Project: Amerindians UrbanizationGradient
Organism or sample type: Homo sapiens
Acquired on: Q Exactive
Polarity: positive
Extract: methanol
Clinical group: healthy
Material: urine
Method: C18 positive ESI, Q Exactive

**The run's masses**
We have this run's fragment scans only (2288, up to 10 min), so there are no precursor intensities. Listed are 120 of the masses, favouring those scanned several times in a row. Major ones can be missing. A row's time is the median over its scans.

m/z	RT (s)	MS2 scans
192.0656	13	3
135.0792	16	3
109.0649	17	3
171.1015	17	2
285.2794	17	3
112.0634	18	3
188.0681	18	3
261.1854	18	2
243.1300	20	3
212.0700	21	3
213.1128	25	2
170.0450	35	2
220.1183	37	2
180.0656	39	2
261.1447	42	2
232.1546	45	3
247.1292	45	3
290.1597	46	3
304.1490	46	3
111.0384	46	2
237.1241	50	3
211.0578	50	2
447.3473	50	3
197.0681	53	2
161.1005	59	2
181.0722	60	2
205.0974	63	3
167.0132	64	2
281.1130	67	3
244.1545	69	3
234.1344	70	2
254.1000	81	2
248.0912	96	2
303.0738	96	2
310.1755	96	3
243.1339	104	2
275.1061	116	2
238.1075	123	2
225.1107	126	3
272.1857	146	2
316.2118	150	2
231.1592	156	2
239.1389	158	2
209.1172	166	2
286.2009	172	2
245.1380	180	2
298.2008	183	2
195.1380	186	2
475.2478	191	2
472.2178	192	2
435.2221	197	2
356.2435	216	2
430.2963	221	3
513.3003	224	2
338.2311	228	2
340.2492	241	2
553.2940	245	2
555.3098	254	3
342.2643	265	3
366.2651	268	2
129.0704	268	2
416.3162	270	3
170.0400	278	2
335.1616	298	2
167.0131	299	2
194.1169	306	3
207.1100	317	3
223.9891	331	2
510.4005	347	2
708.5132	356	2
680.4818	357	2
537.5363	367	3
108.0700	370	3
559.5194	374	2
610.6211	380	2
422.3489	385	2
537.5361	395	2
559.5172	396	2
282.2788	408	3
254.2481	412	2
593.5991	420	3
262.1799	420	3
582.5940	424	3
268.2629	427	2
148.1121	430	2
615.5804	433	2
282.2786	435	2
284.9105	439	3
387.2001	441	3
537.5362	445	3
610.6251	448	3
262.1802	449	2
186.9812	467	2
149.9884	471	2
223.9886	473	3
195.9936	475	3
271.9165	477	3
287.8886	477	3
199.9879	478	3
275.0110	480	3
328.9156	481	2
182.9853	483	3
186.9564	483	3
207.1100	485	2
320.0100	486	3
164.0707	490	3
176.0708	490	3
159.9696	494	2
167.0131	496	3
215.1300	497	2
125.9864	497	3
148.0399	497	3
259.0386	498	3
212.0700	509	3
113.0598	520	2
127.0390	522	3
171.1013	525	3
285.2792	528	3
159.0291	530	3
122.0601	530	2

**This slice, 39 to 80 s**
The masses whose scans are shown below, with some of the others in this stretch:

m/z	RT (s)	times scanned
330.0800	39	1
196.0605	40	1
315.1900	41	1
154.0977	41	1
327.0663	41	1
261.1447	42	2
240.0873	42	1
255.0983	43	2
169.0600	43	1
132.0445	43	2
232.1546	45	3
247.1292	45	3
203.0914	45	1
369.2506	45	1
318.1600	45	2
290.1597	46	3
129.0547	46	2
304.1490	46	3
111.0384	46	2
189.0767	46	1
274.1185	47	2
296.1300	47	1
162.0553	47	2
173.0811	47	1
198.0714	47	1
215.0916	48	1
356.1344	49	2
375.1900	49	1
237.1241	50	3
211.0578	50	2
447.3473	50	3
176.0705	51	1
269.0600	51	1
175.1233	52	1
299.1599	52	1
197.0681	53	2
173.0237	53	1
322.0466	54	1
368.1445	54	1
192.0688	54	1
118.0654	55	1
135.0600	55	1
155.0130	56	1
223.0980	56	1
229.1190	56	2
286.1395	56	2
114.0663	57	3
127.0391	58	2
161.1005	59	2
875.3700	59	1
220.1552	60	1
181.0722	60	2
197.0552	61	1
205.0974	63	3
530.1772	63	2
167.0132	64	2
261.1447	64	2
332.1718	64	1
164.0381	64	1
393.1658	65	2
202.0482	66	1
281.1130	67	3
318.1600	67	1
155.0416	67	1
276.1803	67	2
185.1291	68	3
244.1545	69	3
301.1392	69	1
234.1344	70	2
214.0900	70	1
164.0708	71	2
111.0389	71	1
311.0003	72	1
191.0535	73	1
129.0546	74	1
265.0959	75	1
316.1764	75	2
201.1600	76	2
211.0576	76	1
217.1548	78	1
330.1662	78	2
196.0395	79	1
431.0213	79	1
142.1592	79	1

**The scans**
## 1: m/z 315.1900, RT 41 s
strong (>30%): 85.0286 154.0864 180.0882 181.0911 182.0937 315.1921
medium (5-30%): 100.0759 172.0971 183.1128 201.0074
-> Fragments with one fitting formula: 85.0286 C4H5O2+. Formula: undetermined. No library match.

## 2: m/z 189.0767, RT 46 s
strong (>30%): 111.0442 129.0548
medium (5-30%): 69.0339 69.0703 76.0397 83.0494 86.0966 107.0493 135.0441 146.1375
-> Likely formula C8H12O5 ([M+H]+, ion C8H13O5+). Estimated probability 0.79.
Peak formulas, by exact mass:
69.0339 = C4H5O+ (C4H8O4 lost)
69.0703 = C5H9+ (C3H4O5 lost)
83.0494 = C5H7O+ (C3H6O4 lost)
107.0493 = C7H7O+
111.0442 = C6H7O2+ (C2H6O3 lost)
129.0548 = C6H9O3+ (C2H4O2 lost)
135.0441 = C8H7O2+ (3 H2O lost)

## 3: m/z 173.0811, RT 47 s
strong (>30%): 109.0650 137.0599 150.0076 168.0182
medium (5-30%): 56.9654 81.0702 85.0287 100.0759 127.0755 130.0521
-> Ion formula C8H13O4+; adduct and structure open. Much of the strong signal is not assigned to this ion.

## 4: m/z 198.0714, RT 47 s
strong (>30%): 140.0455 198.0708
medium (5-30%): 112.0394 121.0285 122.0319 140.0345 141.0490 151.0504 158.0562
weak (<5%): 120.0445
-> Likely formula C7H8N4O3 ([M+H]+, ion C7H9N4O3+). The selected precursor is its M+1 isotope peak. Estimated probability 0.83.

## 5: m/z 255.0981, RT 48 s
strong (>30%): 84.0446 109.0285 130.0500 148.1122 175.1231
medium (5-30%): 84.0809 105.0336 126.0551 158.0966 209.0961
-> Ion formula C11H15N2O5+; adduct and structure open. Estimated probability 0.92. Class: Carboxylic acids and derivatives. A better scan would help confirm this.
Peak formulas, by exact mass:
84.0446 = C4H6NO+ (C7H9NO4 lost)
84.0809 = C5H10N+ (C6H5NO5 lost)
105.0336 = C7H5O+ (C4H10N2O4 lost)
109.0285 = C6H5O2+ (C5H10N2O3 lost)
126.0551 = C6H8NO2+ (C5H7NO3 lost)
130.0500 = C5H8NO3+ (C6H7NO2 lost)
148.1122 = C10H14N+ (CHNO5 lost)

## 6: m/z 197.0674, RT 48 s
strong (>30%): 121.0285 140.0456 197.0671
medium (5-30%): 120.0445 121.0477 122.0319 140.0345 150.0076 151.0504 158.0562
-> Likely formula C7H8N4O3 ([M+H]+, ion C7H9N4O3+).

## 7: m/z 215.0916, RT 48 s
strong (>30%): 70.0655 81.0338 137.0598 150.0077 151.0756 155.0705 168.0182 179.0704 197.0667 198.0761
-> Precursor loses 2 H2O to 179.0704, C2H4O2 to 155.0705, CH2O2 + H2O to 151.0756. Fragments with one fitting formula: 81.0338 C5H5O+, 70.0655 C4H8N+. Possible markers: 70.0655 (proline immonium). Formula candidates: C4H16N4O4P+, score 0.09. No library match.

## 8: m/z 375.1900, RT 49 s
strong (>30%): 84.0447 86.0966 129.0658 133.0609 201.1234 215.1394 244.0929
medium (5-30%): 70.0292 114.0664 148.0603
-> Fragments with one fitting formula: 129.0658 C5H9N2O2+, 86.0966 C5H12N+, 84.0447 C4H6NO+, 70.0292 C3H4NO+. Possible markers: 86.0966 (leucine or isoleucine immonium), 84.0447 (glutamate or glutamine fragment). Formula: undetermined. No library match.

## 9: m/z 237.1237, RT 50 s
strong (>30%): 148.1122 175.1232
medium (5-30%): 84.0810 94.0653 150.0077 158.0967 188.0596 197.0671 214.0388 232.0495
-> Ion formula C12H17N2O3+; adduct and structure open. Estimated probability 1.00.
Peak formulas, by exact mass:
84.0810 = C5H10N+ (C7H7NO3 lost)
94.0653 = C6H8N+ (C6H9NO3 lost)
148.1122 = C10H14N+ (C2H3NO3 lost)
158.0967 = C11H12N+ (CH5NO3 lost)
175.1232 = C11H15N2+ (CH2O3 lost)
Chance of each structure for C12H18N2O4 [M+H-H2O]+:
pyrraline, NC(CCCCn1c(C=O)ccc1CO)C(=O)O 25%
not listed 75%

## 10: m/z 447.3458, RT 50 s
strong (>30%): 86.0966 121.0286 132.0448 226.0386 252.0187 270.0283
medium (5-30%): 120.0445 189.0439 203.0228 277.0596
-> Fragments with one fitting formula: 86.0966 C5H12N+. Possible markers: 86.0966 (leucine or isoleucine immonium). Formula: undetermined. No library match.

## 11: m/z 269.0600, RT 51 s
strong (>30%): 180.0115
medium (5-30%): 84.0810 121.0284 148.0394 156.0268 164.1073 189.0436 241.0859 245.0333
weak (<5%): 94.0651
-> Tentative composition C11H13N2O4S+. A better scan would help confirm this. Estimated probability 0.54.
Peak formulas, by exact mass:
84.0810 = C5H10N+ (C6H3NO4S lost)
94.0651 = C6H8N+ (C5H5NO4S lost)
121.0284 = C7H5O2+ (C4H8N2O2S lost)
148.0394 = C8H6NO2+ (C3H7NO2S lost)
180.0115 = C8H6NO2S+ (C3H7NO2 lost)

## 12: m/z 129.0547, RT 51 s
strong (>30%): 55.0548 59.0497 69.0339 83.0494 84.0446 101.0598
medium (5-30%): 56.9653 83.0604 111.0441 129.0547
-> Likely formula C6H8O3 ([M+H]+, ion C6H9O3+). Estimated probability 0.78. Class: Lactones.
Peak formulas, by exact mass:
55.0548 = C4H7+ (C2H2O3 lost)
59.0497 = C3H7O+ (C3H2O2 lost)
69.0339 = C4H5O+ (C2H4O2 lost)
83.0494 = C5H7O+ (CH2O2 lost)
101.0598 = C5H9O2+ (CO lost)
111.0441 = C6H7O2+ (H2O lost)
129.0547 = C6H9O3+ precursor
Chance of each structure for C6H8O3 [M+H]+:
Oxepane-2,7-dione, O=C1CCCCC(=O)O1 14%
not listed 86%

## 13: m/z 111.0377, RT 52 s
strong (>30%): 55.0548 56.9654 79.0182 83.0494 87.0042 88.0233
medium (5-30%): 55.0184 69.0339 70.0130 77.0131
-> Formula: undetermined. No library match.

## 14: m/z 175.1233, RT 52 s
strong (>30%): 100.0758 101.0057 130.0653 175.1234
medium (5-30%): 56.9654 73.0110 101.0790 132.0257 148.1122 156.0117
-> Ion formula C11H15N2+; adduct and structure open. A better scan would help confirm this. Much of the strong signal is not assigned to this ion.

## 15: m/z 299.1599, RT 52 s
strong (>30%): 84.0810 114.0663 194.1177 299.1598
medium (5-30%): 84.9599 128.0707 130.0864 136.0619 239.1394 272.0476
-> Likely formula C14H22N2O5 ([M+H]+, ion C14H23N2O5+). A better scan would help confirm this. Estimated probability 0.71.
Peak formulas, by exact mass:
84.0810 = C5H10N+
128.0707 = C6H10NO2+ (C8H13NO3 lost)
130.0864 = C6H12NO2+ (C8H11NO3 lost)
194.1177 = C11H16NO2+ (C3H7NO3 lost)
239.1394 = C12H19N2O3+ (C2H4O2 lost)
299.1598 = C14H23N2O5+ precursor

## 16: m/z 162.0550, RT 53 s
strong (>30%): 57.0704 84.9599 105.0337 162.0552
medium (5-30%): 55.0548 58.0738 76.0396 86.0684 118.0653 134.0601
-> Ion formula C9H8NO2+; adduct and structure open.

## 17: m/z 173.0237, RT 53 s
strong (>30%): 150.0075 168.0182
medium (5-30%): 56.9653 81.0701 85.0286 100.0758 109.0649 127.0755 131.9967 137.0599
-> Tentative composition C10H5O3+. May be an in-source fragment. Much of the strong signal is not assigned to this ion.

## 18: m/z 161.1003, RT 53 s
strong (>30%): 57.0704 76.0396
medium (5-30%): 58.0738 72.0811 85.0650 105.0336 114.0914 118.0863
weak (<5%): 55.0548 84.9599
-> Likely formula C7H13NO3 ([M+H]+, ion C7H14NO3+). Estimated probability 0.92. Class: Carboxylic acids and derivatives. The selected precursor is its M+1 isotope peak.

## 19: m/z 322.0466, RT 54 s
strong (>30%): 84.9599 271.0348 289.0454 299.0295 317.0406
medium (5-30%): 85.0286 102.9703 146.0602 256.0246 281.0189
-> Fragments with one fitting formula: 85.0286 C4H5O2+. Formula: undetermined. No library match.

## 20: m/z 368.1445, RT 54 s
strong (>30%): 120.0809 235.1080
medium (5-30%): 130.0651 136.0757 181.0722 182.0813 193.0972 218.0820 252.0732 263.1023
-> Tentatively Asp-Phe-Ser, NC(CC(=O)O)C(=O)NC(Cc1ccccc1)C(=O)NC(CO)C(=O)O or a related isomer (C16H21N3O7, [M+H]+). Estimated probability 0.52.
Peak formulas, by exact mass:
120.0809 = C8H10N+
130.0651 = C9H8N+
136.0757 = C8H10NO+
182.0813 = C9H12NO3+ (C7H10N2O4 lost)
193.0972 = C10H13N2O2+ (C6H9NO5 lost)
218.0820 = C12H12NO3+ (C4H10N2O4 lost)
235.1080 = C12H15N2O3+ (C4H7NO4 lost)
263.1023 = C13H15N2O4+ (C3H7NO3 lost)
Chance of each structure for C16H21N3O7 [M+H]+:
Asp-Phe-Ser, NC(CC(=O)O)C(=O)NC(Cc1ccccc1)C(=O)NC(CO)C(=O)O 41%
Phe-Asp-Ser, NC(Cc1ccccc1)C(=O)NC(CC(=O)O)C(=O)NC(CO)C(=O)O 5%
not listed 54%

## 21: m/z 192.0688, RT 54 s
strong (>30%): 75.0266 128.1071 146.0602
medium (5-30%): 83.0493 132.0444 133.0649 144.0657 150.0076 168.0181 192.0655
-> [M+H]+ of C7H13NO3S, probably N-acetyl-dl-methionine, CSCCC(NC(C)=O)C(=O)O. Estimated probability 0.72. Class: Carboxylic acids and derivatives. A better scan would help confirm this.
Peak formulas, by exact mass:
75.0266 = C3H7S+ (C4H7NO3 lost)
83.0493 = C5H7O+ (C2H7NO2S lost)
128.1071 = C7H14NO+ (O2S lost)
144.0657 = C6H10NO3+ (CH4S lost)
Chance of each structure for C7H13NO3S [M+H]+:
N-acetyl-dl-methionine, CSCCC(NC(C)=O)C(=O)O 72%
not listed 28%

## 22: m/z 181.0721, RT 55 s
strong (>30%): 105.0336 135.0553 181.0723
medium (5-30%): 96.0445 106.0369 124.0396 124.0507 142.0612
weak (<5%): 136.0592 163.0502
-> Ion formula C7H9N4O2+; adduct and structure open.

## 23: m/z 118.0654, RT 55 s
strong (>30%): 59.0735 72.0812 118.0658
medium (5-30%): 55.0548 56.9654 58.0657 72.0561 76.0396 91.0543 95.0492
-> Tentative composition C8H8N+.

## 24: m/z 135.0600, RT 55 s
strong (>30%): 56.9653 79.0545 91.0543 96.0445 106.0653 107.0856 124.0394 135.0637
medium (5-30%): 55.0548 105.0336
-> Fragments with one fitting formula: 55.0548 C4H7+. Formula: undetermined. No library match.

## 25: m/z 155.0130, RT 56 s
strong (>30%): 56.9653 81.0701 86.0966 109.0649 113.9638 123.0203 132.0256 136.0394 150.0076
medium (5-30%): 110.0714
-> Formula: undetermined. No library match.

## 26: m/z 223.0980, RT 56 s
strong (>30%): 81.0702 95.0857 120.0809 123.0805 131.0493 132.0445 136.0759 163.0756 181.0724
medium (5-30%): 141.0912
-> Fragments with one fitting formula: 120.0809 C8H10N+, 95.0857 C7H11+, 81.0702 C6H9+. Possible markers: 120.0809 (phenylalanine immonium). Formula: undetermined. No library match.

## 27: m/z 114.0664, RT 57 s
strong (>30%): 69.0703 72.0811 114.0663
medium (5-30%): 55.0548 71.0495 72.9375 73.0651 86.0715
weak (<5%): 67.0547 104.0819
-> Tentative composition C4H8N3O+. The call may need more than this one scan.

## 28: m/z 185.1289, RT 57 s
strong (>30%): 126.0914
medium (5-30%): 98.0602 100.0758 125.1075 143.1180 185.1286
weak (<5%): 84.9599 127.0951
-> Likely formula C9H16N2O2 ([M+H]+, ion C9H17N2O2+). Estimated probability 0.88.
Peak formulas, by exact mass:
98.0602 = C5H8NO+ (C4H9NO lost)
100.0758 = C5H10NO+ (C4H7NO lost)
125.1075 = C7H13N2+ (C2H4O2 lost)
126.0914 = C7H12NO+ (C2H5NO lost)
143.1180 = C7H15N2O+ (C2H2O lost)
185.1286 = C9H17N2O2+ precursor
Chance of each structure for C9H16N2O2 [M+H]+:
N-[3-(2-oxopyrrolidin-1-yl)propyl]acetamide, CC(=O)NCCCN1CCCC1=O 26%
not listed 74%

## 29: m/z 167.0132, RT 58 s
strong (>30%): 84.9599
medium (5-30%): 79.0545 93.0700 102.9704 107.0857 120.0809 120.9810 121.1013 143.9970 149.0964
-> Likely calcium adduct ion: CaC5H7N2O2+. Estimated probability 0.54.

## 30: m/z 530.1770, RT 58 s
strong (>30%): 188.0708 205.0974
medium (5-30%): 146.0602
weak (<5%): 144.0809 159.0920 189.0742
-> Formula candidates: C25H28N3O10+, score 0.12. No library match.

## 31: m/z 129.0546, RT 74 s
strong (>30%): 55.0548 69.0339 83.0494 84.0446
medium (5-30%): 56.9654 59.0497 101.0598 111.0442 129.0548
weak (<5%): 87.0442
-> Likely formula C6H8O3 ([M+H]+, ion C6H9O3+). Estimated probability 0.96.
Peak formulas, by exact mass:
55.0548 = C4H7+ (C2H2O3 lost)
59.0497 = C3H7O+ (C3H2O2 lost)
69.0339 = C4H5O+ (C2H4O2 lost)
83.0494 = C5H7O+ (CH2O2 lost)
87.0442 = C4H7O2+ (C2H2O lost)
101.0598 = C5H9O2+ (CO lost)
111.0442 = C6H7O2+ (H2O lost)
129.0548 = C6H9O3+ precursor
Chance of each structure for C6H8O3 [M+H]+:
2-Acetylbutyrolactone, CC(=O)C1CCOC1=O 22%
5-acetyloxolan-2-one, CC(=O)C1CCC(=O)O1 6%
3,3a,4,6a-tetrahydro-2H-furo[2,3-b]furan-5-one, O=C1CC2CCOC2O1 6%
not listed 66%

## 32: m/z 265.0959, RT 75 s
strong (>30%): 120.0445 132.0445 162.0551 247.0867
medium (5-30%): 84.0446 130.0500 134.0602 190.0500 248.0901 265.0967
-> Likely formula C16H12N2O2 ([M+H]+, ion C16H13N2O2+). Estimated probability 0.99.
Peak formulas, by exact mass:
84.0446 = C4H6NO+ (C12H7NO lost)
120.0445 = C7H6NO+ (C9H7NO lost)
132.0445 = C8H6NO+ (C8H7NO lost)
134.0602 = C8H8NO+ (C8H5NO lost)
162.0551 = C9H8NO2+ (C7H5N lost)
247.0867 = C16H11N2O+ (H2O lost)
265.0967 = C16H13N2O2+ precursor
Chance of each structure for C16H12N2O2 [M+H]+:
2-(3-oxo-1,2-dihydroindol-2-yl)-1,2-dihydroindol-3-one, O=C1c2ccccc2NC1C1Nc2ccccc2C1=O 11%
1-(3-oxo-1,2-dihydroindol-2-yl)-2H-indol-3-one, O=C1CN(C2Nc3ccccc3C2=O)c2ccccc21 3%
not listed 86%

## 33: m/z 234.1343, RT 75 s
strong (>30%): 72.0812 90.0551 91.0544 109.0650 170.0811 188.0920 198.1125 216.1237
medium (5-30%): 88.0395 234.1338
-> Likely formula C10H19NO5 ([M+H]+, ion C10H20NO5+). Estimated probability 0.84.
Peak formulas, by exact mass:
72.0812 = C4H10N+ (C6H10O5 lost)
88.0395 = C3H6NO2+ (C7H14O3 lost)
90.0551 = C3H8NO2+ (C7H12O3 lost)
91.0544 = C7H7+
109.0650 = C7H9O+
170.0811 = C8H12NO3+
188.0920 = C8H14NO4+ (C2H6O lost)
198.1125 = C10H16NO3+ (2 H2O lost)
216.1237 = C10H18NO4+ (H2O lost)
234.1338 = C10H20NO5+ precursor
Chance of each structure for C10H19NO5 [M+H]+:
CC(O)C(C)(C)C(O)C(=O)NCCC(=O)O 12%
not listed 88%

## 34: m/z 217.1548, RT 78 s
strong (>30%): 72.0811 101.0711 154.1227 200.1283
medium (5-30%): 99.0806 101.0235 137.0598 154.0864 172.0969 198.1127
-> Likely formula C10H20N2O3 ([M+H]+, ion C10H21N2O3+). Estimated probability 0.93. Class: Carboxylic acids and derivatives.
Peak formulas, by exact mass:
72.0811 = C4H10N+ (C6H11NO3 lost)
99.0806 = C6H11O+ (C4H10N2O2 lost)
101.0235 = C4H5O3+ (C6H16N2 lost)
101.0711 = C4H9N2O+ (C6H12O2 lost)
154.0864 = C8H12NO2+
154.1227 = C9H16NO+ (CH5NO2 lost)
172.0969 = C8H14NO3+ (C2H7N lost)
200.1283 = C10H18NO3+ (NH3 lost)
Chance of each structure for C10H20N2O3 [M+H]+:
CCCCCC(=O)NC(CCN)C(=O)O (in silico) 15%
not listed 85%

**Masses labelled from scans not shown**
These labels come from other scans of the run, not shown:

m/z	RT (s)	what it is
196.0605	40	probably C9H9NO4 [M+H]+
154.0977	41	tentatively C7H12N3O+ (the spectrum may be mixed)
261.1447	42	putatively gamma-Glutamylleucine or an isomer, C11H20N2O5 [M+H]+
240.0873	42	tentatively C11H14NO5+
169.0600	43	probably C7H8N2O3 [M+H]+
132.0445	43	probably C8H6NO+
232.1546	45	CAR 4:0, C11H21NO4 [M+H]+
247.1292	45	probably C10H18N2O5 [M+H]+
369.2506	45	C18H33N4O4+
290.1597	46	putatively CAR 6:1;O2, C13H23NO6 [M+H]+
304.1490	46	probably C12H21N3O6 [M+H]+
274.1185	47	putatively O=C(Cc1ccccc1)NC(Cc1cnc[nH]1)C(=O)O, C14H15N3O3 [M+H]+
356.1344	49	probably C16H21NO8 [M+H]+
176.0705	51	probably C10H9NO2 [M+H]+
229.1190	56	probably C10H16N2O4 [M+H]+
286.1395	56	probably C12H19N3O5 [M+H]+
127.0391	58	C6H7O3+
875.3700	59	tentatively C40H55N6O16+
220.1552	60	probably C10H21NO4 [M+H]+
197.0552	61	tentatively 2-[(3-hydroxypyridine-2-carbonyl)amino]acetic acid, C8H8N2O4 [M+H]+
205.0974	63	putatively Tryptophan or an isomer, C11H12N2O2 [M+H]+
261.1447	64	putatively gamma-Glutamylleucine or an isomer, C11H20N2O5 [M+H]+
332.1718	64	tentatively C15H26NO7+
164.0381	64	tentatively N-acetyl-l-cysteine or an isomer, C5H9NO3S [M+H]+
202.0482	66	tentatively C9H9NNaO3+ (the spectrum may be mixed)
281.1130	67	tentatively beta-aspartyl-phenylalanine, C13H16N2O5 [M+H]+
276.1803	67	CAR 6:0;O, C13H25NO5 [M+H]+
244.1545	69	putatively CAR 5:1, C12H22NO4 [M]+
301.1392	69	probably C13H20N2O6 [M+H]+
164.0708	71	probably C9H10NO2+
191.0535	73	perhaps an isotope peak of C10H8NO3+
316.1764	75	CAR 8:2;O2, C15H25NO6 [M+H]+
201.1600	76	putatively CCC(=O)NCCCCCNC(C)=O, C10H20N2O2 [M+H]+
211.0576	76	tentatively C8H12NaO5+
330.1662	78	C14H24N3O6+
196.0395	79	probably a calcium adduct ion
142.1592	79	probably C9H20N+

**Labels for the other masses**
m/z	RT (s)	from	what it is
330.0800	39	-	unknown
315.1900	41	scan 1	unknown
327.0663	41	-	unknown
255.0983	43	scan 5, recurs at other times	probably C11H15N2O5+ (perhaps background, or a peak's tail)
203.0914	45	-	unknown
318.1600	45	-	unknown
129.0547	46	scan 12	probably C6H8O3 [M+H]+
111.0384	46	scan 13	unknown
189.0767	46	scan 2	probably C8H12O5 [M+H]+
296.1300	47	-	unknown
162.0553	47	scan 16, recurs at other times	probably C9H8NO2+ (perhaps background, or a peak's tail)
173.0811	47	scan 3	probably C8H13O4+ (the spectrum may be mixed)
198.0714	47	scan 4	perhaps an isotope peak of C7H9N4O3+
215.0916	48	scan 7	unknown
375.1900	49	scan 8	unknown
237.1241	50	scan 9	C12H17N2O3+
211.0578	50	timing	probably [M+Na]+ of the molecule that gives 189.0767 (C8H12O5)
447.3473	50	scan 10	unknown
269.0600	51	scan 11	tentatively C11H13N2O4S+
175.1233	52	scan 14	probably C11H15N2+ (the spectrum may be mixed)
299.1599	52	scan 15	probably C14H22N2O5 [M+H]+
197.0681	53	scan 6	probably C7H8N4O3 [M+H]+
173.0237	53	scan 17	tentatively C10H5O3+ (the spectrum may be mixed)
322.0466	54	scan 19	unknown
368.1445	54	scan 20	tentatively Asp-Phe-Ser or an isomer, C16H21N3O7 [M+H]+
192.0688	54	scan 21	likely N-acetyl-dl-methionine, C7H13NO3S [M+H]+
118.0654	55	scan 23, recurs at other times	tentatively C8H8N+ (perhaps background, or a peak's tail)
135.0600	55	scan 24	unknown
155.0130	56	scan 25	unknown
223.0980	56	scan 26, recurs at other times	unknown (perhaps background, or a peak's tail)
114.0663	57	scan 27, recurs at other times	tentatively C4H8N3O+ (perhaps background, or a peak's tail)
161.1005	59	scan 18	perhaps an isotope peak of C7H14NO3+
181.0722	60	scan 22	probably C7H9N4O2+
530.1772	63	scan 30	unknown
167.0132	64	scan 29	probably a calcium adduct ion
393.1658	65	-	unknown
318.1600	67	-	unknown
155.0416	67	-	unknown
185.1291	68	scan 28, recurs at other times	probably C9H16N2O2 [M+H]+ (perhaps background, or a peak's tail)
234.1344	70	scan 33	probably C10H19NO5 [M+H]+
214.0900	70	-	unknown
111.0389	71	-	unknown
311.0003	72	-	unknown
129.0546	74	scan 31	probably C6H8O3 [M+H]+
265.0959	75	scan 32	probably C16H12N2O2 [M+H]+
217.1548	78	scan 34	probably C10H20N2O3 [M+H]+
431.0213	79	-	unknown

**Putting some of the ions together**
- At 46 s, 2 masses probably come from one molecule, C8H12O5: 189.0767 [M+H]+ and 211.0578 [M+Na]+.